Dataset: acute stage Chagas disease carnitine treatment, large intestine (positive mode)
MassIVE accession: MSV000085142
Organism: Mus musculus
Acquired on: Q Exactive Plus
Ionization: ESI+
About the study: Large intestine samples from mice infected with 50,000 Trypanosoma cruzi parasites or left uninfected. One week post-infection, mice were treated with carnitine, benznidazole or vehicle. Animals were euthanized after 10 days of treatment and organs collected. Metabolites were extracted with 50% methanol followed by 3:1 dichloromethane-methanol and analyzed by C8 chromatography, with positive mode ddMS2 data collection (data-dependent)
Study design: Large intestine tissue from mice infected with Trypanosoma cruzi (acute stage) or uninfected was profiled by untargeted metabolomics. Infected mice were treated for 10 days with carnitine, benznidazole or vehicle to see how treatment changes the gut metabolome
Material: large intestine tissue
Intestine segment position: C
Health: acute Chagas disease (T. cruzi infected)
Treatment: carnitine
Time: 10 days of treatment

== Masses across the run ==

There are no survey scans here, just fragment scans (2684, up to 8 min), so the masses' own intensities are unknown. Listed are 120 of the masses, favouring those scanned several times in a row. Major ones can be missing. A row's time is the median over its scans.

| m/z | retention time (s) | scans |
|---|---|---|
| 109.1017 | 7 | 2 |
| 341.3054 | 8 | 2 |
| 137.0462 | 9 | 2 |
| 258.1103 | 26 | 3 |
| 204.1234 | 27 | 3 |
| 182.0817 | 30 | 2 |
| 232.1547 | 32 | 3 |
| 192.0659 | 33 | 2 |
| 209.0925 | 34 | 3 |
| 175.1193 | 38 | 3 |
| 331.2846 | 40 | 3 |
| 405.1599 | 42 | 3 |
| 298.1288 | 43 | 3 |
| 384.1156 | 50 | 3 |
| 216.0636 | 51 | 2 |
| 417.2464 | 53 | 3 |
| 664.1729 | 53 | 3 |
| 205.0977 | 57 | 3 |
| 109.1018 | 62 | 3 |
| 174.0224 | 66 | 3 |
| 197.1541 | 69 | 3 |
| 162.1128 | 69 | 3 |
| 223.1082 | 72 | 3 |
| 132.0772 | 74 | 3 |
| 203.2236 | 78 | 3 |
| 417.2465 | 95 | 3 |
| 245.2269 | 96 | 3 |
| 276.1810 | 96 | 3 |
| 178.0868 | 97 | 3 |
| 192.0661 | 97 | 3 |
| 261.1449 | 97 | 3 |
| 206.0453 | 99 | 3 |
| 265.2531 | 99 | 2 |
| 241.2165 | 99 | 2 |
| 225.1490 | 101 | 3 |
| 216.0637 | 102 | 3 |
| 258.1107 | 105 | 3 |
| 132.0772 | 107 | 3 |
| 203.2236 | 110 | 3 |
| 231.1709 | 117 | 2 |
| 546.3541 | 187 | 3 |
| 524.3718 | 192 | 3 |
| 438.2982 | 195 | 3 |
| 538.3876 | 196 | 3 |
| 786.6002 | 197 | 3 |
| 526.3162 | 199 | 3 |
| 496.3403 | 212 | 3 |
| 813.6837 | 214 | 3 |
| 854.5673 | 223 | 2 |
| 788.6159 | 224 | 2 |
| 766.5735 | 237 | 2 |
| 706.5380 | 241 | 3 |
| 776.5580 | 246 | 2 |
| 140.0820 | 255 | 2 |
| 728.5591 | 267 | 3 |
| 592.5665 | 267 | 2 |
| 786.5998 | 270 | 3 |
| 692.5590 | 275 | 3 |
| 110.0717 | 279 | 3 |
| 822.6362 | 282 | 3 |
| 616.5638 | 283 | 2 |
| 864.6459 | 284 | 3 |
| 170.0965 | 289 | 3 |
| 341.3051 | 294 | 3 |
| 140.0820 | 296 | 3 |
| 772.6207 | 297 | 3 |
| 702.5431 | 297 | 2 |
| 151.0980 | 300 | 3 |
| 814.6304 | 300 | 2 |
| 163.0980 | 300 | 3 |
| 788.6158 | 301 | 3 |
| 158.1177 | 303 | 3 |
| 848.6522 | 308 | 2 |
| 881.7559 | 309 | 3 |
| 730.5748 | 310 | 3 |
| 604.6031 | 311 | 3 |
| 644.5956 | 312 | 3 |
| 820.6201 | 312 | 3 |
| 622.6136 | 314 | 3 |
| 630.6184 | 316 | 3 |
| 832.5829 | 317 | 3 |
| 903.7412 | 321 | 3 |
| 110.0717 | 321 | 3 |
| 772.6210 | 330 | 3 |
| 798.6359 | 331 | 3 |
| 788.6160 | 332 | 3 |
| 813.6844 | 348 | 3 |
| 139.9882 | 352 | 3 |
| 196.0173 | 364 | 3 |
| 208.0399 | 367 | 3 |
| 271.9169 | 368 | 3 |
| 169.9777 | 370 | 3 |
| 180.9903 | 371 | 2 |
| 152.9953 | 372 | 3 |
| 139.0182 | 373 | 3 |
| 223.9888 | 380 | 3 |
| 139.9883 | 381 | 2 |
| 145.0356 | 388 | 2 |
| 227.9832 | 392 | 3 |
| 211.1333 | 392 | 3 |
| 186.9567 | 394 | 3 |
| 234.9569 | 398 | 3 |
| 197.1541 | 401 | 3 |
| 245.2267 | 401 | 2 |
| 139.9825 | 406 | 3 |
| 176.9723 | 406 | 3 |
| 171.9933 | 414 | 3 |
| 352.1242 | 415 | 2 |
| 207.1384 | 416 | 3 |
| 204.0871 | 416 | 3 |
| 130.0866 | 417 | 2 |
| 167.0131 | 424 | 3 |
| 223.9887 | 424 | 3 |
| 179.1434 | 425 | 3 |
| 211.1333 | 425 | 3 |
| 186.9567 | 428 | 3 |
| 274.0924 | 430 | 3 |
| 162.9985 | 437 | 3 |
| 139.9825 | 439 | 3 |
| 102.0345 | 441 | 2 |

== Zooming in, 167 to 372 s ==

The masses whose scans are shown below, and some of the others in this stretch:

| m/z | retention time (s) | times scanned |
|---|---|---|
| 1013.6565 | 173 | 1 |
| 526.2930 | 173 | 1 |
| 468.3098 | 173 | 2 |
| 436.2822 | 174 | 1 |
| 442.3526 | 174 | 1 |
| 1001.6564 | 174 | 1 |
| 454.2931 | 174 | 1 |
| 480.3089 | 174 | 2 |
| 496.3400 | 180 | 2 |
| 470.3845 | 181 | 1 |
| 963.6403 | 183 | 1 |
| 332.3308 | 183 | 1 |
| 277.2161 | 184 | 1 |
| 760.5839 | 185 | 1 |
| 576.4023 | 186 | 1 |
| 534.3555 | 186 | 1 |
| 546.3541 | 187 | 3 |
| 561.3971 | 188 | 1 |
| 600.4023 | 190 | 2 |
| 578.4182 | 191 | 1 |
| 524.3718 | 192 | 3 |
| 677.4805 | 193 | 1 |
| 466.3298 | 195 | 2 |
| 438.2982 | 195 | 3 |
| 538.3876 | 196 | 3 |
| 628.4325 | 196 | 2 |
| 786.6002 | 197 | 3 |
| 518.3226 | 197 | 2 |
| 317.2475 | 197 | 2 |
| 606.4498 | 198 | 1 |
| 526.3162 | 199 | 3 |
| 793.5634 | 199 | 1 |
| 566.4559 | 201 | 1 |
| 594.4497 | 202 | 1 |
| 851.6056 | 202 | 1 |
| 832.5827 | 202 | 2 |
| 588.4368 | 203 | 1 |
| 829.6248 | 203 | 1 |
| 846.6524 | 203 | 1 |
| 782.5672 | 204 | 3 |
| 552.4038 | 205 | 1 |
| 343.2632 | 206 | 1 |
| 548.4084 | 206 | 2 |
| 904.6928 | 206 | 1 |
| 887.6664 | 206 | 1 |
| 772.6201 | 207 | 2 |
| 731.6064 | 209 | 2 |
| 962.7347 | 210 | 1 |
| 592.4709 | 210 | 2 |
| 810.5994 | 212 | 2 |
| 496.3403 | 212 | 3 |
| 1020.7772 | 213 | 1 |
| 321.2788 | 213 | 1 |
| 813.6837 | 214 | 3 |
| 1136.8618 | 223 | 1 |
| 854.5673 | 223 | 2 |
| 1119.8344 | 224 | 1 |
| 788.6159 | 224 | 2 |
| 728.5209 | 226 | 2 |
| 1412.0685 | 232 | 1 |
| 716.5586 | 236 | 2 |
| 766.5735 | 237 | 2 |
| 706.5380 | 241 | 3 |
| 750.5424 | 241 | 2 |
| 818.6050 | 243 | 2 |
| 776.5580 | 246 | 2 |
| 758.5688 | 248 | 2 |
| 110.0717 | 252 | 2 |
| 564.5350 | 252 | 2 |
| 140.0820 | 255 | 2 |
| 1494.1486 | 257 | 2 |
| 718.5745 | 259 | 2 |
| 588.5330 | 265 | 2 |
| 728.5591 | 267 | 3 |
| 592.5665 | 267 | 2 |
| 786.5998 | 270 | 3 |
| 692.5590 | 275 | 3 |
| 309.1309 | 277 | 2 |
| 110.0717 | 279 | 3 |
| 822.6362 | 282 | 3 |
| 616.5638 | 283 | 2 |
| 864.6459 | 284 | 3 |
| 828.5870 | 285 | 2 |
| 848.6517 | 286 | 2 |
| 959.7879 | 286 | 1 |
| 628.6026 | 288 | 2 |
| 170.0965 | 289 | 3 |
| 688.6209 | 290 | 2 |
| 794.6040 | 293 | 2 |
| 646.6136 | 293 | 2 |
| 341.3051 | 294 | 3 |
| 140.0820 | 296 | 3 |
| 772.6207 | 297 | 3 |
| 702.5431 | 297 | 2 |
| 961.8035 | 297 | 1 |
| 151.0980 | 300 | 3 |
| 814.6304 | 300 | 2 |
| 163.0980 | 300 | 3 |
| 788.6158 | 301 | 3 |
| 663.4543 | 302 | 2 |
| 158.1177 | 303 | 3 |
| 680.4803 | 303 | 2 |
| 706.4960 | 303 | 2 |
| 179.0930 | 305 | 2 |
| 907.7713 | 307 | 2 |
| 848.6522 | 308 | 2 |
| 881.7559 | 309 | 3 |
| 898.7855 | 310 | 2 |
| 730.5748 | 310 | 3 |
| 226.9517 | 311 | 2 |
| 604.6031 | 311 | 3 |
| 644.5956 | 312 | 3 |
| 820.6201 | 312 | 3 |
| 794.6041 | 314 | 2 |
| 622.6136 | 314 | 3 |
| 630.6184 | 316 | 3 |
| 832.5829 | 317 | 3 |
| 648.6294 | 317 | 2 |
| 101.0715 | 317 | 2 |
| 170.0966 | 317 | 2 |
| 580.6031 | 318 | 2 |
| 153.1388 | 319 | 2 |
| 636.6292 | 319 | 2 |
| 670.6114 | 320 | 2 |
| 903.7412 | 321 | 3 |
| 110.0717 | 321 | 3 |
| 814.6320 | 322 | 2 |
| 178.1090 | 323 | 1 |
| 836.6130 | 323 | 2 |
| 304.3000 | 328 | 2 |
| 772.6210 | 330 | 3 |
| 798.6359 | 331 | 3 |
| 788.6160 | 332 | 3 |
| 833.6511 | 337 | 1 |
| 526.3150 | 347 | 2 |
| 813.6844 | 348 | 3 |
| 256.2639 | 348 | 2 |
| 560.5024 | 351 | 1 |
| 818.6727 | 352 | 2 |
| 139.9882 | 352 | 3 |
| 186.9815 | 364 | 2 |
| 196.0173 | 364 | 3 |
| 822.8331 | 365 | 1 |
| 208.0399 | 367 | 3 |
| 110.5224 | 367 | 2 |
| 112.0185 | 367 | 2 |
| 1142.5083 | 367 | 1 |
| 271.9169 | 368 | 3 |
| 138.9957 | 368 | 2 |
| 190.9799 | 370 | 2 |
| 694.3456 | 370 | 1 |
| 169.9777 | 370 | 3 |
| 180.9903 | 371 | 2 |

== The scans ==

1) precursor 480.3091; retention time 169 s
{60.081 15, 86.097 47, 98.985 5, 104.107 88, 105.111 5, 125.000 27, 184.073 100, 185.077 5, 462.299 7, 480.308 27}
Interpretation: lysophosphatidylcholine; LPC 15:1; C23H46NO7P; [M+H]+. Double-bond position and branching are not determined.
Assigned peaks: 60.081 = C3H10N+; 86.097 = C5H12N+; 98.985 = H4O4P+; 104.107 = C5H14NO+; 125.000 = C2H6O4P+; 184.073 = C5H15NO4P+; 462.299 = C23H45NO6P+ (H2O lost); 480.308 = C23H47NO7P+ (precursor)

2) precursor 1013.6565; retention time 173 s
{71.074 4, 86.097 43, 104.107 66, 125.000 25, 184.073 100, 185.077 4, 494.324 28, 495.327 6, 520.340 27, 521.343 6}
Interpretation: Probably LPC 16:0, C24H50NO7P, as [2M+Na]+. This ion alone may not settle the call. Confidence 0.83.
Assigned peaks: 86.097 = C5H12N+; 104.107 = C5H14NO+

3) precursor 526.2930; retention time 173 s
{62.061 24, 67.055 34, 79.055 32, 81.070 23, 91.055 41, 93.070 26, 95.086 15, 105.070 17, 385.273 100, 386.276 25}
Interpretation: Ion formula C27H45NO7P+; adduct and structure open. Confidence 1.00. Class: Glycerophospholipids.
Assigned peaks: 62.061 = C2H8NO+; 67.055 = C5H7+; 79.055 = C6H7+; 81.070 = C6H9+; 91.055 = C7H7+; 93.070 = C7H9+; 95.086 = C7H11+; 105.070 = C8H9+

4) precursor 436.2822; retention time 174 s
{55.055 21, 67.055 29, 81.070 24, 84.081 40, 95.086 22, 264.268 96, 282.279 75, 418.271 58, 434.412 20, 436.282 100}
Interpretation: Ion formula probably C21H43NO6P+. Confidence 0.85. Class: Glycerophospholipids.
Assigned peaks: 55.055 = C4H7+; 67.055 = C5H7+; 81.070 = C6H9+; 84.081 = C5H10N+; 95.086 = C7H11+; 264.268 = C18H34N+ (C3H9O6P lost); 282.279 = C18H36NO+ (C3H7O5P lost); 418.271 = C21H41NO5P+ (H2O lost); 436.282 = C21H43NO6P+ (precursor)

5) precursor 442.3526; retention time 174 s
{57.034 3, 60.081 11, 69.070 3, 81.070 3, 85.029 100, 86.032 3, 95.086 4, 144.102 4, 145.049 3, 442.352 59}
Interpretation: acylcarnitine; CAR 18:1;O; C25H47NO5; [M+H]+. Only the carbons, unsaturation and extra oxygens of the chain are known.
Assigned peaks: 60.081 = C3H10N+; 85.029 = C4H5O2+; 144.102 = C7H14NO2+; 442.352 = C25H48NO5+ (precursor)

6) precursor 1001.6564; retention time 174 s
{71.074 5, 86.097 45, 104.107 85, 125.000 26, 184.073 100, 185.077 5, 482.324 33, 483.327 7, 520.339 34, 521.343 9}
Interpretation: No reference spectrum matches. Formula: undetermined. Low-mass fragments fit 104.107 C5H14NO+, 86.097 C5H12N+. Possible markers: 104.107 (choline).

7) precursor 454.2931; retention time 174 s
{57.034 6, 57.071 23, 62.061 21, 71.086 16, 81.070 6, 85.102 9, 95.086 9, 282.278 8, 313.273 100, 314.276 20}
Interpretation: Fragments are those of a lysophosphatidylethanolamine. Mass fits LPE 16:0, C21H44NO7P, as [M+H]+.
Assigned peaks: 57.034 = C3H5O+; 57.071 = C4H9+; 62.061 = C2H8NO+; 71.086 = C5H11+; 81.070 = C6H9+; 85.102 = C6H13+; 95.086 = C7H11+; 313.273 = C19H37O3+ (C2H8NO4P lost)

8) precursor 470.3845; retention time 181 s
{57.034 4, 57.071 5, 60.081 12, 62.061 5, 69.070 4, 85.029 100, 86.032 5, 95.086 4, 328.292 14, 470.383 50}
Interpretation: Fragments are those of a acylcarnitine. Mass fits CAR 20:1;O, C27H51NO5, as [M+H]+. Only the carbons, unsaturation and extra oxygens of the chain are known.
Assigned peaks: 57.071 = C4H9+; 60.081 = C3H10N+; 62.061 = C2H8NO+; 85.029 = C4H5O2+; 470.383 = C27H52NO5+ (precursor)

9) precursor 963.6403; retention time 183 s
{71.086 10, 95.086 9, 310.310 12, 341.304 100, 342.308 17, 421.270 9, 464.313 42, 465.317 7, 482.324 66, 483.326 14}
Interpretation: Ion formula C46H97N2O14P2+; adduct and structure open. Confidence 0.95. Class: Glycerophospholipids.
Assigned peaks: 71.086 = C5H11+; 95.086 = C7H11+; 310.310 = C20H40NO+; 341.304 = C21H41O3+; 421.270 = C23H37N2O5+; 464.313 = C23H47NO6P+

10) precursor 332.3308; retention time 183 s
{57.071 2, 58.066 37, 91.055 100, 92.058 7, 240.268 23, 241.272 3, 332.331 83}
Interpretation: Benzyl-dimethyl-tetradecylammonium, CCCCCCCCCCCCCC[N+](C)(C)Cc1ccccc1 or a close isomer (C23H42N, [M]+). Confidence 0.97. Class: Benzene and substituted derivatives.
Assigned peaks: 58.066 = C3H8N+; 91.055 = C7H7+; 240.268 = C16H34N+ (C7H8 lost); 332.331 = C23H42N+ (precursor)

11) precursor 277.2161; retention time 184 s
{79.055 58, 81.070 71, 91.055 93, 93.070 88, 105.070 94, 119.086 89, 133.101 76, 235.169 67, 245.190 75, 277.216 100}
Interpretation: Ion formula C18H29O2+; adduct and structure open. Confidence 0.99.
Assigned peaks: 79.055 = C6H7+ (C12H22O2 lost); 81.070 = C6H9+ (C12H20O2 lost); 91.055 = C7H7+ (C11H22O2 lost); 93.070 = C7H9+ (C11H20O2 lost); 105.070 = C8H9+ (C10H20O2 lost); 119.086 = C9H11+ (C9H18O2 lost); 133.101 = C10H13+ (C8H16O2 lost); 235.169 = C15H23O2+ (C3H6 lost); 245.190 = C17H25O+ (CH4O lost); 277.216 = C18H29O2+ (precursor)

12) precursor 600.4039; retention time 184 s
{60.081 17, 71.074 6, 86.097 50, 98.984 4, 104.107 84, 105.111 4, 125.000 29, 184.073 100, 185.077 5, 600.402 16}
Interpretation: LPC 24:4, C32H58NO7P, [M+H]+; lysophosphatidylcholine by its class-specific fragments.
Assigned peaks: 60.081 = C3H10N+; 86.097 = C5H12N+; 98.984 = H4O4P+; 104.107 = C5H14NO+; 125.000 = C2H6O4P+; 184.073 = C5H15NO4P+; 600.402 = C32H59NO7P+ (precursor)

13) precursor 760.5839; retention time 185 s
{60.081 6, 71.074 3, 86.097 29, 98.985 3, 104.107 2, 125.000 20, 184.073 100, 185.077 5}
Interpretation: PC 34:1, C42H82NO8P, [M+H]+; phosphatidylcholine by its class-specific fragments. Sum composition; the individual chains are not resolved.
Assigned peaks: 60.081 = C3H10N+; 86.097 = C5H12N+; 125.000 = C2H6O4P+; 184.073 = C5H15NO4P+

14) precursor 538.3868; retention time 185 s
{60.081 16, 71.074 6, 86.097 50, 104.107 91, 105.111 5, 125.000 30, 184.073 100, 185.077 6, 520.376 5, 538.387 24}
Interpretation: LPC 19:0, C27H56NO7P, [M+H]+; lysophosphatidylcholine by its class-specific fragments.
Assigned peaks: 60.081 = C3H10N+; 86.097 = C5H12N+; 104.107 = C5H14NO+; 125.000 = C2H6O4P+; 184.073 = C5H15NO4P+; 520.376 = C27H55NO6P+ (H2O lost); 538.387 = C27H57NO7P+ (precursor)

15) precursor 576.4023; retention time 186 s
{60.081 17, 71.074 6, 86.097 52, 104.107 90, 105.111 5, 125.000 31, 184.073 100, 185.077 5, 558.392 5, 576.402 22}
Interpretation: Level 3: LPC 22:2 | C30H58NO7P | [M+H]+. Double-bond position and branching are not determined.
Assigned peaks: 60.081 = C3H10N+; 86.097 = C5H12N+; 104.107 = C5H14NO+; 125.000 = C2H6O4P+; 184.073 = C5H15NO4P+; 558.392 = C30H57NO6P+ (H2O lost); 576.402 = C30H59NO7P+ (precursor)

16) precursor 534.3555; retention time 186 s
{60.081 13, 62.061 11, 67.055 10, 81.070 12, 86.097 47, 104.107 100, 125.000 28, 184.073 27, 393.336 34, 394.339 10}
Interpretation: Ion formula C27H53NO7P+; adduct and structure open. Confidence 0.98. Class: Glycerophospholipids.
Assigned peaks: 60.081 = C3H10N+; 62.061 = C2H8NO+; 67.055 = C5H7+; 81.070 = C6H9+; 86.097 = C5H12N+; 104.107 = C5H14NO+; 125.000 = C2H6O4P+; 184.073 = C5H15NO4P+; 393.336 = C25H45O3+ (C2H8NO4P lost)

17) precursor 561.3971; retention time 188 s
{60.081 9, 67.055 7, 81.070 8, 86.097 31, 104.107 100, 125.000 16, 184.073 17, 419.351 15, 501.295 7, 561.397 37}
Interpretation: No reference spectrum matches. Formula: undetermined. Low-mass fragments fit 104.107 C5H14NO+, 86.097 C5H12N+, 81.070 C6H9+, 67.055 C5H7+, 60.081 C3H10N+. Possible markers: 104.107 (choline).

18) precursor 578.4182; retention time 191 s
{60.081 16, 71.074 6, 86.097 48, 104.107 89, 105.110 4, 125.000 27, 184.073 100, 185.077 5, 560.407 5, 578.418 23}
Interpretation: Fragments are those of a lysophosphatidylcholine. Mass fits LPC 22:1, C30H60NO7P, as [M+H]+. The chain is known only by its carbons and double bonds.
Assigned peaks: 60.081 = C3H10N+; 86.097 = C5H12N+; 104.107 = C5H14NO+; 125.000 = C2H6O4P+; 184.073 = C5H15NO4P+; 560.407 = C30H59NO6P+ (H2O lost); 578.418 = C30H61NO7P+ (precursor)

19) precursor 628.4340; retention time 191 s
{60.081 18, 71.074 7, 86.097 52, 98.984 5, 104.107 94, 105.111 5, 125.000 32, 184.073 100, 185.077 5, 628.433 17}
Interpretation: A weak lead: LPC 26:4, C34H62NO7P, [M+H]+. Confidence 0.60.
Assigned peaks: 60.081 = C3H10N+; 86.097 = C5H12N+; 98.984 = H4O4P+; 104.107 = C5H14NO+; 125.000 = C2H6O4P+; 184.073 = C5H15NO4P+; 628.433 = C34H63NO7P+ (precursor)

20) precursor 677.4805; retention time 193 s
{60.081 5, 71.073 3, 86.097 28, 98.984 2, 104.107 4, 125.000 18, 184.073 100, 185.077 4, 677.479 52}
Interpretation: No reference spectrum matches. Formula: undetermined. Low-mass fragments fit 86.097 C5H12N+, 60.081 C3H10N+.

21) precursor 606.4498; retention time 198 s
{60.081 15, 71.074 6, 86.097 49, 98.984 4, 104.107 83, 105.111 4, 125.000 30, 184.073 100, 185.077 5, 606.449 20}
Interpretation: lysophosphatidylcholine; LPC 24:1; C32H64NO7P; [M+H]+.
Assigned peaks: 60.081 = C3H10N+; 86.097 = C5H12N+; 104.107 = C5H14NO+; 125.000 = C2H6O4P+; 184.073 = C5H15NO4P+; 606.449 = C32H65NO7P+ (precursor)

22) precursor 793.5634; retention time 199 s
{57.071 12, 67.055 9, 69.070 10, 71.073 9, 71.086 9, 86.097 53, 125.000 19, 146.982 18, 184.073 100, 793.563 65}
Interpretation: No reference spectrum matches. Formula: undetermined. Low-mass fragments fit 86.097 C5H12N+, 71.086 C5H11+, 69.070 C5H9+, 67.055 C5H7+, 57.071 C4H9+.

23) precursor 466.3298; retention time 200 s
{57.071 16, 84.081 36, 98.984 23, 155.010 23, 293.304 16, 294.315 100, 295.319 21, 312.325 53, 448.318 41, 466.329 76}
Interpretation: C23H49NO6P+; most likely C23H48NO6P as [M+H]+. No structure assigned. Confidence 0.93. Class: Glycerophospholipids.
Assigned peaks: 57.071 = C4H9+; 84.081 = C5H10N+; 98.984 = H4O4P+; 155.010 = C3H8O5P+; 294.315 = C20H40N+ (C3H9O6P lost); 312.325 = C20H42NO+ (C3H7O5P lost); 448.318 = C23H47NO5P+ (H2O lost); 466.329 = C23H49NO6P+ (precursor)

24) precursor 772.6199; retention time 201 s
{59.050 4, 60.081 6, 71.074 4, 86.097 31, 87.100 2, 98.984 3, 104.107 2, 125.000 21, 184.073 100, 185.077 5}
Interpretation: ether phosphatidylcholine; PC O-36:2; C44H86NO7P; [M+H]+.
Assigned peaks: 59.050 = C3H7O+; 60.081 = C3H10N+; 86.097 = C5H12N+; 125.000 = C2H6O4P+; 184.073 = C5H15NO4P+

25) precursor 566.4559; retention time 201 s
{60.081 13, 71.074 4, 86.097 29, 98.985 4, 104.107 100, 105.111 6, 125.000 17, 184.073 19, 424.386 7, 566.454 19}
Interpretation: C30H65NO6P+; most likely C30H64NO6P as [M+H]+. No structure assigned. Confidence 0.93. Class: Glycerophospholipids.
Assigned peaks: 60.081 = C3H10N+; 86.097 = C5H12N+; 98.985 = H4O4P+; 104.107 = C5H14NO+; 125.000 = C2H6O4P+; 184.073 = C5H15NO4P+; 566.454 = C30H65NO6P+ (precursor)

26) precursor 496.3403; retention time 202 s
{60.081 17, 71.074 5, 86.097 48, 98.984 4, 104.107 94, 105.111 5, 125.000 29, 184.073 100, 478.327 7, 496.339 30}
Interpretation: Lipid: LPC 16:0 (C24H50NO7P, [M+H]+).
Assigned peaks: 60.081 = C3H10N+; 86.097 = C5H12N+; 98.984 = H4O4P+; 104.107 = C5H14NO+; 125.000 = C2H6O4P+; 184.073 = C5H15NO4P+; 496.339 = C24H51NO7P+ (precursor)

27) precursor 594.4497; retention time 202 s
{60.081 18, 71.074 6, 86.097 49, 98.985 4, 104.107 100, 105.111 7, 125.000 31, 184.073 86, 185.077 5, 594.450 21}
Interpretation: Level 3: LPC 23:0 | C31H64NO7P | [M+H]+.
Assigned peaks: 60.081 = C3H10N+; 86.097 = C5H12N+; 104.107 = C5H14NO+; 125.000 = C2H6O4P+; 184.073 = C5H15NO4P+; 594.450 = C31H65NO7P+ (precursor)

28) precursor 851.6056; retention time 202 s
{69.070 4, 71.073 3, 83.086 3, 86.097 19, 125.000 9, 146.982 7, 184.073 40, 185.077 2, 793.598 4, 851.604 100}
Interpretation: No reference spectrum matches. Formula: undetermined. Low-mass fragments fit 86.097 C5H12N+, 83.086 C6H11+, 69.070 C5H9+.

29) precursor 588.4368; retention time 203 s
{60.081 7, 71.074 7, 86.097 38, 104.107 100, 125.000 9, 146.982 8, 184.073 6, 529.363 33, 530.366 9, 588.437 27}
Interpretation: Appears at about the same time as scan 25, and the two masses fit one molecule, C30H64NO6P, as [M+H]+ there and [M+Na]+ here. Probably LPC O-22:0, C30H64NO6P, as [M+Na]+. Confidence 0.73.
Assigned peaks: 60.081 = C3H10N+; 86.097 = C5H12N+; 104.107 = C5H14NO+; 146.982 = C2H5NaO4P+; 529.363 = C27H55NaO6P+ (C3H9N lost); 588.437 = C30H64NNaO6P+ (precursor)

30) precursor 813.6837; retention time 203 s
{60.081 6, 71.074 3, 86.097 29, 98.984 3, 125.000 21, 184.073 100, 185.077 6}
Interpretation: sphingomyelin; SM 42:2;O2; C47H93N2O6P; [M+H]+. Only the total of carbons and double bonds is known.
Assigned peaks: 60.081 = C3H10N+; 86.097 = C5H12N+; 125.000 = C2H6O4P+; 184.073 = C5H15NO4P+

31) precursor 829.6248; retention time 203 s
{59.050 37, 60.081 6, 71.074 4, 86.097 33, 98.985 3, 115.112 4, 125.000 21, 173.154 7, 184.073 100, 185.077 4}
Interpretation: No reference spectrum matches. Formula: undetermined. Low-mass fragments fit 86.097 C5H12N+, 60.081 C3H10N+, 59.050 C3H7O+.

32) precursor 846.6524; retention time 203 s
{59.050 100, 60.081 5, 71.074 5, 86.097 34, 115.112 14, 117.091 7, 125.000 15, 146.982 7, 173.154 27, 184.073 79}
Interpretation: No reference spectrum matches. Formula: undetermined. Low-mass fragments fit 115.112 C7H15O+, 86.097 C5H12N+, 59.050 C3H7O+.

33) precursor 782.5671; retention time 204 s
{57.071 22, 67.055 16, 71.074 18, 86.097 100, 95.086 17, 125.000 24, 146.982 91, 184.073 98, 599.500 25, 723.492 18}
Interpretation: Ion formula C42H82NNaO8P+; adduct and structure open. Confidence 0.95.
Assigned peaks: 57.071 = C4H9+; 67.055 = C5H7+; 86.097 = C5H12N+; 95.086 = C7H11+; 146.982 = C2H5NaO4P+; 723.492 = C39H73NaO8P+ (C3H9N lost)

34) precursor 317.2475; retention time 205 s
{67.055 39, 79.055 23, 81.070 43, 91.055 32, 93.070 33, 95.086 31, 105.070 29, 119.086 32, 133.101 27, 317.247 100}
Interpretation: Ion formula C21H33O2+; adduct and structure open. Confidence 1.00.
Assigned peaks: 67.055 = C5H7+; 79.055 = C6H7+; 81.070 = C6H9+; 91.055 = C7H7+; 93.070 = C7H9+; 95.086 = C7H11+; 105.070 = C8H9+; 119.086 = C9H11+ (C12H22O2 lost); 133.101 = C10H13+ (C11H20O2 lost); 317.247 = C21H33O2+ (precursor)

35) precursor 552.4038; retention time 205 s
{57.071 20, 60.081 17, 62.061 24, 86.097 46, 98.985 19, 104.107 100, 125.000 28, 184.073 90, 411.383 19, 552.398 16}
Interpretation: Ion formula C28H59NO7P+; adduct and structure open. Confidence 1.00.
Assigned peaks: 57.071 = C4H9+; 60.081 = C3H10N+; 62.061 = C2H8NO+; 86.097 = C5H12N+; 98.985 = H4O4P+; 104.107 = C5H14NO+; 125.000 = C2H6O4P+; 184.073 = C5H15NO4P+; 411.383 = C26H51O3+ (C2H8NO4P lost); 552.398 = C28H59NO7P+ (precursor)

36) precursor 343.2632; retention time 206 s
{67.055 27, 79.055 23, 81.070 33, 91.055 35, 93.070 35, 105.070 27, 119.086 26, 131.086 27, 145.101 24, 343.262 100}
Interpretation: Ion formula C23H35O2+; adduct and structure open. Confidence 1.00.
Assigned peaks: 67.055 = C5H7+; 79.055 = C6H7+; 81.070 = C6H9+; 91.055 = C7H7+; 93.070 = C7H9+; 105.070 = C8H9+; 119.086 = C9H11+; 131.086 = C10H11+; 145.101 = C11H13+ (C12H22O2 lost); 343.262 = C23H35O2+ (precursor)

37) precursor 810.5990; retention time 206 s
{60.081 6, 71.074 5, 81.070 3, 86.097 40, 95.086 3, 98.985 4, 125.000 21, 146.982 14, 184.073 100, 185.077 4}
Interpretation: C46H85NO8P+; most likely C46H84NO8P as [M+H]+. No structure assigned. Confidence 0.94. Class: Glycerophospholipids.
Assigned peaks: 60.081 = C3H10N+; 86.097 = C5H12N+; 125.000 = C2H6O4P+; 184.073 = C5H15NO4P+

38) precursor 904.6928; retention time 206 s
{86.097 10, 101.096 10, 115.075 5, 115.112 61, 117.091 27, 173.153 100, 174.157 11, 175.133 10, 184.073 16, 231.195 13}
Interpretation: Ion formula probably C46H98NO15+. Confidence 0.66.
Assigned peaks: 101.096 = C6H13O+; 115.075 = C6H11O2+; 115.112 = C7H15O+; 117.091 = C6H13O2+; 173.153 = C10H21O2+; 175.133 = C9H19O3+
Chance of each structure for C46H94O15 [M+NH4]+: CCCCOCC(C)OCC(C)OCC(C)OCC(C)OCC(C)OCC(C)OCC(C)OCC(C)OCC(C)OCC(C)OCC(C)OCC(C)OCC(C)OCC(C)O 0.43; CCCCOC(C)COC(C)COC(C)COC(C)COC(C)COC(C)COC(C)COC(C)COC(C)COC(C)COC(C)COC(C)COC(C)COC(C)CO 0.09; none of these 0.48

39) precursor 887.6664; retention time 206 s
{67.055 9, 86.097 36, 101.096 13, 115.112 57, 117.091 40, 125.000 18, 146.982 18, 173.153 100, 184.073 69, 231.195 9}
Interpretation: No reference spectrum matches. Formula: undetermined. Low-mass fragments fit 101.096 C6H13O+, 86.097 C5H12N+, 67.055 C5H7+.

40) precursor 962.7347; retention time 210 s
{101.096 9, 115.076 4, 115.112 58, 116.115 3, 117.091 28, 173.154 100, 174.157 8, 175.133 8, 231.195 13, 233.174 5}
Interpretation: Ion formula probably C49H104NO16+. Confidence 0.50.
Assigned peaks: 101.096 = C6H13O+; 115.076 = C6H11O2+; 115.112 = C7H15O+; 117.091 = C6H13O2+; 173.154 = C10H21O2+; 175.133 = C9H19O3+; 231.195 = C13H27O3+; 233.174 = C12H25O4+
Chance of each structure for C49H100O16 [M+NH4]+: CCCCOCC(C)OCC(C)OCC(C)OCC(C)OCC(C)OCC(C)OCC(C)OCC(C)OCC(C)OCC(C)OCC(C)OCC(C)OCC(C)OCC(C)OCC(C)O (in silico) 0.13; none of these 0.87

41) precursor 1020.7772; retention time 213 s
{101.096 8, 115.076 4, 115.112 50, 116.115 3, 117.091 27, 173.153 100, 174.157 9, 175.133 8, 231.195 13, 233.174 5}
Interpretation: Ion formula probably C52H110NO17+. Confidence 0.64.
Assigned peaks: 101.096 = C6H13O+; 115.112 = C7H15O+; 117.091 = C6H13O2+; 173.153 = C10H21O2+; 175.133 = C9H19O3+; 231.195 = C13H27O3+
Chance of each structure for C52H106O17 [M+NH4]+: CCCCOCC(C)OCC(C)OCC(C)OCC(C)OCC(C)OCC(C)OCC(C)OCC(C)OCC(C)OCC(C)OCC(C)OCC(C)OCC(C)OCC(C)OCC(C)OCC(C)O 0.48; none of these 0.52

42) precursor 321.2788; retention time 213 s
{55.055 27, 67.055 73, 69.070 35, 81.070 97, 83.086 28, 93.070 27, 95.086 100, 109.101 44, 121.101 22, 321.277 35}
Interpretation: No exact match. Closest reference: FA 20:2;O ([M+H-H2O]+ 307.2632), shifted by +14.0157 (+CH2). Ion formula C21H37O2+. Reads as one more CH2 (methylated form or homolog).
Assigned peaks: 55.055 = C4H7+; 67.055 = C5H7+; 69.070 = C5H9+; 81.070 = C6H9+; 83.086 = C6H11+; 93.070 = C7H9+; 95.086 = C7H11+; 109.101 = C8H13+; 121.101 = C9H13+; 321.277 = C21H37O2+ (precursor)

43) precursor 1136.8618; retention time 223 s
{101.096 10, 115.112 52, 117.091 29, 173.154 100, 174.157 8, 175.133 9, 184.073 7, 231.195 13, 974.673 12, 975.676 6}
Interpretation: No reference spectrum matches. Formula: undetermined. Low-mass fragments fit 115.112 C7H15O+, 101.096 C6H13O+.

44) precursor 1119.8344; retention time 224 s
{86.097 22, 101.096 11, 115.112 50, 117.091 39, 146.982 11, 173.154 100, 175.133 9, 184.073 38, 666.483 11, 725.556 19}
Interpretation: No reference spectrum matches. Formula: undetermined. Low-mass fragments fit 101.096 C6H13O+, 86.097 C5H12N+.

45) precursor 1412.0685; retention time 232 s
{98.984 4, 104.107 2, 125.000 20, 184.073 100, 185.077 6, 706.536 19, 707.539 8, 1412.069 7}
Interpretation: Ion formula probably C76H153N2O16P2+. Confidence 0.51.
Assigned peaks: 98.984 = H4O4P+; 125.000 = C2H6O4P+; 184.073 = C5H15NO4P+; 1412.069 = C76H153N2O16P2+ (precursor)

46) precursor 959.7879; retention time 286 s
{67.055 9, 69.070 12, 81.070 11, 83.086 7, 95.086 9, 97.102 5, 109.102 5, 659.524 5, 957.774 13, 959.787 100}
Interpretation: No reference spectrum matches. Formula: undetermined. Low-mass fragments fit 109.102 C8H13+, 97.102 C7H13+, 95.086 C7H11+, 83.086 C6H11+, 81.070 C6H9+, 69.070 C5H9+, 67.055 C5H7+.

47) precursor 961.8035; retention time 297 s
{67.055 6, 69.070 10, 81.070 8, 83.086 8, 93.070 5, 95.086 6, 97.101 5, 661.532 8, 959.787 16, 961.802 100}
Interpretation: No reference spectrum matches. Formula: undetermined. Low-mass fragments fit 97.101 C7H13+, 95.086 C7H11+, 93.070 C7H9+, 83.086 C6H11+, 81.070 C6H9+, 69.070 C5H9+, 67.055 C5H7+.

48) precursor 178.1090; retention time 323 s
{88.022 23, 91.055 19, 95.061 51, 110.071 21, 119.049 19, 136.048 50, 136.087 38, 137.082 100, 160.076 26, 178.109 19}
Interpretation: Ion formula C8H12N5+; adduct and structure open. Confidence 1.00.
Assigned peaks: 95.061 = C5H7N2+ (C3H5N3 lost); 110.071 = C5H8N3+ (C3H4N2 lost); 136.087 = C7H10N3+ (CH2N2 lost); 137.082 = C6H9N4+ (C2H3N lost); 160.076 = C8H8N4+•; 178.109 = C8H12N5+ (precursor)

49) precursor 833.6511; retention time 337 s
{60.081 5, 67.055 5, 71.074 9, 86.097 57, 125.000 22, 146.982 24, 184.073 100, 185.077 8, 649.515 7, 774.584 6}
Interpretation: Ion formula C47H91N2NaO6P+; adduct and structure open. Confidence 0.95.
Assigned peaks: 60.081 = C3H10N+; 67.055 = C5H7+; 86.097 = C5H12N+; 146.982 = C2H5NaO4P+

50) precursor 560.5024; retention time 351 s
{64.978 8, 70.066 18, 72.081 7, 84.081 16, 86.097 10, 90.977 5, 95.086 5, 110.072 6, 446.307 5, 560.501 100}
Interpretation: Probably Cer 34:1;O2, C34H67NO3, as [M+Na]+. This ion alone may not settle the call. Confidence 0.82.
Assigned peaks: 70.066 = C4H8N+; 72.081 = C4H10N+; 84.081 = C5H10N+; 86.097 = C5H12N+; 95.086 = C7H11+; 560.501 = C34H67NNaO3+ (precursor)

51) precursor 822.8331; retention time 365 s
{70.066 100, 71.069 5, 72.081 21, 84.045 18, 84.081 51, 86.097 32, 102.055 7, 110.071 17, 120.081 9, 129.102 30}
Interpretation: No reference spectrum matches. Formula: undetermined. Low-mass fragments fit 120.081 C8H10N+, 110.071 C5H8N3+, 102.055 C4H8NO2+, 86.097 C5H12N+, 84.081 C5H10N+, 84.045 C4H6NO+, 72.081 C4H10N+, 70.066 C4H8N+. Possible markers: 110.071 (histidine immonium), 84.081 (lysine or pipecolate immonium), 84.045 (glutamate or glutamine fragment).

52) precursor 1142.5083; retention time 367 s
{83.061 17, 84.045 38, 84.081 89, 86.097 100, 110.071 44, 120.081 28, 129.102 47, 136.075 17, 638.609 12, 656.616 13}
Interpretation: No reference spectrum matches. Formula: undetermined. Low-mass fragments fit 120.081 C8H10N+, 110.071 C5H8N3+, 86.097 C5H12N+, 84.081 C5H10N+, 84.045 C4H6NO+, 83.061 C4H7N2+. Possible markers: 120.081 (phenylalanine immonium), 110.071 (histidine immonium), 86.097 (leucine or isoleucine immonium).

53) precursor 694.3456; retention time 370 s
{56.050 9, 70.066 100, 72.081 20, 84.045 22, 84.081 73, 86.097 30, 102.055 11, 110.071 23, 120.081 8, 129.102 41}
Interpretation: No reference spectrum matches. Formula: undetermined. Low-mass fragments fit 120.081 C8H10N+, 110.071 C5H8N3+, 102.055 C4H8NO2+, 86.097 C5H12N+, 84.081 C5H10N+, 84.045 C4H6NO+, 72.081 C4H10N+, 70.066 C4H8N+, 56.050 C3H6N+. Possible markers: 110.071 (histidine immonium), 86.097 (leucine or isoleucine immonium), 84.081 (lysine or pipecolate immonium).

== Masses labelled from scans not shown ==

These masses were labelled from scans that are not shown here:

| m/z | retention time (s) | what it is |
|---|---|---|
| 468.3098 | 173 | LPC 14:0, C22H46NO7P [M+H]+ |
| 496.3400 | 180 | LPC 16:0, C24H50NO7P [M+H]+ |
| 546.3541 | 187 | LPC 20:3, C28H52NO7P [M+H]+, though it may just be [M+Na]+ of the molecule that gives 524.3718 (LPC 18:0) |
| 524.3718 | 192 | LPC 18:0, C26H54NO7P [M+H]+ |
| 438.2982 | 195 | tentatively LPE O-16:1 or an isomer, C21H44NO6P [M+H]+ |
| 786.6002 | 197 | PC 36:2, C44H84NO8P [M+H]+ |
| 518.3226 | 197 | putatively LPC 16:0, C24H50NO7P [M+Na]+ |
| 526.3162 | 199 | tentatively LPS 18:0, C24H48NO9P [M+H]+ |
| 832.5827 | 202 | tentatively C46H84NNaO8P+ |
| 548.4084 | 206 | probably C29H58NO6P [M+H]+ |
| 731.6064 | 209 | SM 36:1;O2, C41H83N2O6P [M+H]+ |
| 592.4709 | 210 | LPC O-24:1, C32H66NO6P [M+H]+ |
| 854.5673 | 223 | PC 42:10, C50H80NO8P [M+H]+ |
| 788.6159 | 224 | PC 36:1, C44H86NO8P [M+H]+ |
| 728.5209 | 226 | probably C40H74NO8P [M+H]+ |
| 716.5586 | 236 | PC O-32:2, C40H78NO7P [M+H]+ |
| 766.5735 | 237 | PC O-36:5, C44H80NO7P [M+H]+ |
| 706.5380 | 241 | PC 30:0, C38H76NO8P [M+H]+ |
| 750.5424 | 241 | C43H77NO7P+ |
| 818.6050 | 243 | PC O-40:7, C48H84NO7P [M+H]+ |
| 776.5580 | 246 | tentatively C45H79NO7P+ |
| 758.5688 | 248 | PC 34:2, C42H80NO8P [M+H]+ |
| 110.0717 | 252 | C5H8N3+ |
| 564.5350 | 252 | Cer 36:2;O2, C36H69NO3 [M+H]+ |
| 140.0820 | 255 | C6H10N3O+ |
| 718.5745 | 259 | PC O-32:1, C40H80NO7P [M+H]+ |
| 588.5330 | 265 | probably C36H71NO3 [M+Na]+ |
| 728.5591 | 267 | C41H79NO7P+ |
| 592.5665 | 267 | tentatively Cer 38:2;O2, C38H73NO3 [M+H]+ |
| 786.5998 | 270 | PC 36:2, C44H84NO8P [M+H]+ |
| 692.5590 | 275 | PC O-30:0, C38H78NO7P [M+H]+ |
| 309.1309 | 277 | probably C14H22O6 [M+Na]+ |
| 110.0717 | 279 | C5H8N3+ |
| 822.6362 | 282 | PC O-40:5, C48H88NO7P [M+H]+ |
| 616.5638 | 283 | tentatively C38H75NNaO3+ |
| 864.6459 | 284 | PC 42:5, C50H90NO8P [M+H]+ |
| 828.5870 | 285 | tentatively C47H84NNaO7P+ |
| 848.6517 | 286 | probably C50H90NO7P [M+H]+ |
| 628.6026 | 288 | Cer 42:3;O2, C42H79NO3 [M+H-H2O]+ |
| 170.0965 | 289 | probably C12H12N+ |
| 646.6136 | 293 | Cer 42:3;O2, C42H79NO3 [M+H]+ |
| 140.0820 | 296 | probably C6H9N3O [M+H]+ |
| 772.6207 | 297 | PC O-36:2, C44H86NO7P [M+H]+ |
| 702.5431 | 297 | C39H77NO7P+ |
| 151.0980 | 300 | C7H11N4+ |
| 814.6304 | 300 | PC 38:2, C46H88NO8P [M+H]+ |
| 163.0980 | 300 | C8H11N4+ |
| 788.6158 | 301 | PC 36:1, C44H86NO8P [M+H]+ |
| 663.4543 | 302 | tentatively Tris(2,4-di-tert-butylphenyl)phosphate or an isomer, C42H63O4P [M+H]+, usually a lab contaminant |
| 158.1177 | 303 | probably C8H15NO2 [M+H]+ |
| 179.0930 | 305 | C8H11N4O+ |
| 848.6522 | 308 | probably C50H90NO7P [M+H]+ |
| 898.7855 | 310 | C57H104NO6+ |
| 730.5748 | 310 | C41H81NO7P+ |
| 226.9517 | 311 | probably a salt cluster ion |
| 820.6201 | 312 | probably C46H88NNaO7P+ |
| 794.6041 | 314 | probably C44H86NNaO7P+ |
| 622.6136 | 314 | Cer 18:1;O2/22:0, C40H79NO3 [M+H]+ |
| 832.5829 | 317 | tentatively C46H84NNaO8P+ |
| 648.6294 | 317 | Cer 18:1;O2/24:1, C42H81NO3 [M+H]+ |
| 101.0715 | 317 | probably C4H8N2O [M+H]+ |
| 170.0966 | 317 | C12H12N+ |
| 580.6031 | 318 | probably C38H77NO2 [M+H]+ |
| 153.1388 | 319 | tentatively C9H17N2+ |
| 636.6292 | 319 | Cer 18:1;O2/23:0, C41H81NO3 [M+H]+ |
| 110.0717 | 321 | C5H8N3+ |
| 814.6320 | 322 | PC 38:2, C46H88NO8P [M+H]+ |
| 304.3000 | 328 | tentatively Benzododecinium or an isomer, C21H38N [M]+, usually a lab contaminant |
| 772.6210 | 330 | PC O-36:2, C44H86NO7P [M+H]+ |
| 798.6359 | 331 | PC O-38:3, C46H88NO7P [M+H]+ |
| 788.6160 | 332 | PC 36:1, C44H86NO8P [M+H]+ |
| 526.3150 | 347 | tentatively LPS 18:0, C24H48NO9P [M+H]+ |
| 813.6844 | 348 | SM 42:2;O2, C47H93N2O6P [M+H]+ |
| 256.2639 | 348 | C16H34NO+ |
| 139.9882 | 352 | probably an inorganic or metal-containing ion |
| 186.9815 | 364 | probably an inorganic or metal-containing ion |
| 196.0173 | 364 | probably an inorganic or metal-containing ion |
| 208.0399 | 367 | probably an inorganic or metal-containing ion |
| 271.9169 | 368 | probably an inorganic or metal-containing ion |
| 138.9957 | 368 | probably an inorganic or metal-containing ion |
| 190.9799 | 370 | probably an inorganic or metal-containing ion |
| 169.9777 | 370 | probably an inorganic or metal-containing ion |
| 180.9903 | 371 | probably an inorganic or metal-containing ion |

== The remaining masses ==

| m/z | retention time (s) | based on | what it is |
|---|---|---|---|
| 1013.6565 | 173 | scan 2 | likely LPC 16:0, C24H50NO7P [2M+Na]+ |
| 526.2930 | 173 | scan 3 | C27H45NO7P+ |
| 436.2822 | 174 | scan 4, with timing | probably [M+H-H2O]+ of the molecule that gives 454.2931 (LPE 16:0) |
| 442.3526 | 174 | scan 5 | CAR 18:1;O, C25H47NO5 [M+H]+ |
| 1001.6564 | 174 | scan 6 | no label |
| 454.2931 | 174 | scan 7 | LPE 16:0, C21H44NO7P [M+H]+ |
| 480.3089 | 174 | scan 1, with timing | LPC 15:1, C23H46NO7P [M+H]+, though it may just be [M+K]+ of the molecule that gives 442.3526 (CAR 18:1;O) |
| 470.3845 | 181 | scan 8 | CAR 20:1;O, C27H51NO5 [M+H]+ |
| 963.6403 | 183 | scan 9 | C46H97N2O14P2+ |
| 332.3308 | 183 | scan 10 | Benzyl-dimethyl-tetradecylammonium or an isomer, C23H42N [M]+, usually a lab contaminant |
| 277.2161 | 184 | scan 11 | C18H29O2+ |
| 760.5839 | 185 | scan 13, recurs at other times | PC 34:1, C42H82NO8P [M+H]+ (perhaps background, or a peak's tail) |
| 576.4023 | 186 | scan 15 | LPC 22:2, C30H58NO7P [M+H]+ |
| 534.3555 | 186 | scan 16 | C27H53NO7P+ |
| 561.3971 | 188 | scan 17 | no label |
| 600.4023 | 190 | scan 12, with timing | LPC 24:4, C32H58NO7P [M+H]+, though it may just be [M+Na]+ of the molecule that gives 578.4182 (LPC 22:1) |
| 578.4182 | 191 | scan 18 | LPC 22:1, C30H60NO7P [M+H]+ |
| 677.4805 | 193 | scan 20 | no label |
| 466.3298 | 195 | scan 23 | probably C23H48NO6P [M+H]+ |
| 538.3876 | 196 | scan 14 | LPC 19:0, C27H56NO7P [M+H]+ |
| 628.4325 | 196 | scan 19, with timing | tentatively LPC 26:4, C34H62NO7P [M+H]+, though it may just be [M+Na]+ of the molecule that gives 606.4498 (LPC 24:1) |
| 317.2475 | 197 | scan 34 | C21H33O2+ |
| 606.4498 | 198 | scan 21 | LPC 24:1, C32H64NO7P [M+H]+ |
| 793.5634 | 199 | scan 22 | no label |
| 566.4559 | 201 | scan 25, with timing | probably [M+H]+ of the molecule that gives 588.4368 (likely LPC O-22:0) |
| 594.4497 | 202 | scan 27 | LPC 23:0, C31H64NO7P [M+H]+ |
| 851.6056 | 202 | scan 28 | no label |
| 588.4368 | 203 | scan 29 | likely LPC O-22:0, C30H64NO6P [M+Na]+ |
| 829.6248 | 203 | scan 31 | no label |
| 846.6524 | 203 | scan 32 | no label |
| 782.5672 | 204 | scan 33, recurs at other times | C42H82NNaO8P+ (perhaps background, or a peak's tail) |
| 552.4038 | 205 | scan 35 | C28H59NO7P+ |
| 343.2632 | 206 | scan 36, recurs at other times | C23H35O2+ (perhaps background, or a peak's tail) |
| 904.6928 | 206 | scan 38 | tentatively C46H98NO15+ |
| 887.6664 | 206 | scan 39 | no label |
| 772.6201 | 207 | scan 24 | PC O-36:2, C44H86NO7P [M+H]+ |
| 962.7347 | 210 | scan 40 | tentatively C49H104NO16+ |
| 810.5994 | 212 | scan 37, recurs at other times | probably C46H84NO8P [M+H]+ (perhaps background, or a peak's tail) |
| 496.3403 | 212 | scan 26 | LPC 16:0, C24H50NO7P [M+H]+ |
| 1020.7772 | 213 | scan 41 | tentatively C52H110NO17+ |
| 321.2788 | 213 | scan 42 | C21H37O2+ |
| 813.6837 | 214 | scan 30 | SM 42:2;O2, C47H93N2O6P [M+H]+ |
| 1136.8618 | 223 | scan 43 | no label |
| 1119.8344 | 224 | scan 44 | no label |
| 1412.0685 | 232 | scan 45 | tentatively C76H153N2O16P2+ |
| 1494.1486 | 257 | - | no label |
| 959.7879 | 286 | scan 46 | no label |
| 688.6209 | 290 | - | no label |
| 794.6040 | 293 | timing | probably [M+Na]+ of the molecule that gives 772.6207 (PC O-36:2) |
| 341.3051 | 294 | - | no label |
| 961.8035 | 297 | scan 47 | no label |
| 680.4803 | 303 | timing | probably [M+NH4]+ of the molecule that gives 663.4543 (tentatively Tris(2,4-di-tert-butylphenyl)phosphate or an isomer), usually a lab contaminant |
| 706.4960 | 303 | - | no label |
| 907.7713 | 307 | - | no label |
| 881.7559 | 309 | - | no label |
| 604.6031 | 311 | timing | probably [M+H-H2O]+ of the molecule that gives 622.6136 (Cer 18:1;O2/22:0) |
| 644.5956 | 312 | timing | probably [M+Na]+ of the molecule that gives 622.6136 (Cer 18:1;O2/22:0) |
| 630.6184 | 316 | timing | probably [M+H-H2O]+ of the molecule that gives 648.6294 (Cer 18:1;O2/24:1) |
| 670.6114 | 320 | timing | probably [M+Na]+ of the molecule that gives 648.6294 (Cer 18:1;O2/24:1) |
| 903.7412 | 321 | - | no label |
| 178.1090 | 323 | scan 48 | C8H12N5+ |
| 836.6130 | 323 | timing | probably [M+Na]+ of the molecule that gives 814.6320 (PC 38:2) |
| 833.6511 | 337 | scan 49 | C47H91N2NaO6P+ |
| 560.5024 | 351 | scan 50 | likely Cer 34:1;O2, C34H67NO3 [M+Na]+ |
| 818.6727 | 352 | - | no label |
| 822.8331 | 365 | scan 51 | no label |
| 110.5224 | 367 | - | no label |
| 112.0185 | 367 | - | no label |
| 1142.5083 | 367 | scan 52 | no label |
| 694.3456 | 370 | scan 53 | no label |

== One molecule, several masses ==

- At 174 s, 2 masses probably come from one molecule, LPE 16:0 (C21H44NO7P): 454.2931 [M+H]+ and 436.2822 [M+H-H2O]+.
- At 203 s, 2 masses probably come from one molecule, likely LPC O-22:0 (C30H64NO6P): 588.4368 [M+Na]+ and 566.4559 [M+H]+.
- At 297 s, 2 masses probably come from one molecule, PC O-36:2 (C44H86NO7P): 772.6207 [M+H]+ and 794.6040 [M+Na]+.
- At 302 s, 2 masses probably come from one molecule, tentatively Tris(2,4-di-tert-butylphenyl)phosphate or an isomer (C42H63O4P), usually a lab contaminant: 663.4543 [M+H]+ and 680.4803 [M+NH4]+.
- At 314 s, 3 masses probably come from one molecule, Cer 18:1;O2/22:0 (C40H79NO3): 622.6136 [M+H]+, 644.5956 [M+Na]+ and 604.6031 [M+H-H2O]+.
- At 317 s, 3 masses probably come from one molecule, Cer 18:1;O2/24:1 (C42H81NO3): 648.6294 [M+H]+, 670.6114 [M+Na]+ and 630.6184 [M+H-H2O]+.
- At 322 s, 2 masses probably come from one molecule, PC 38:2 (C46H88NO8P): 814.6320 [M+H]+ and 836.6130 [M+Na]+.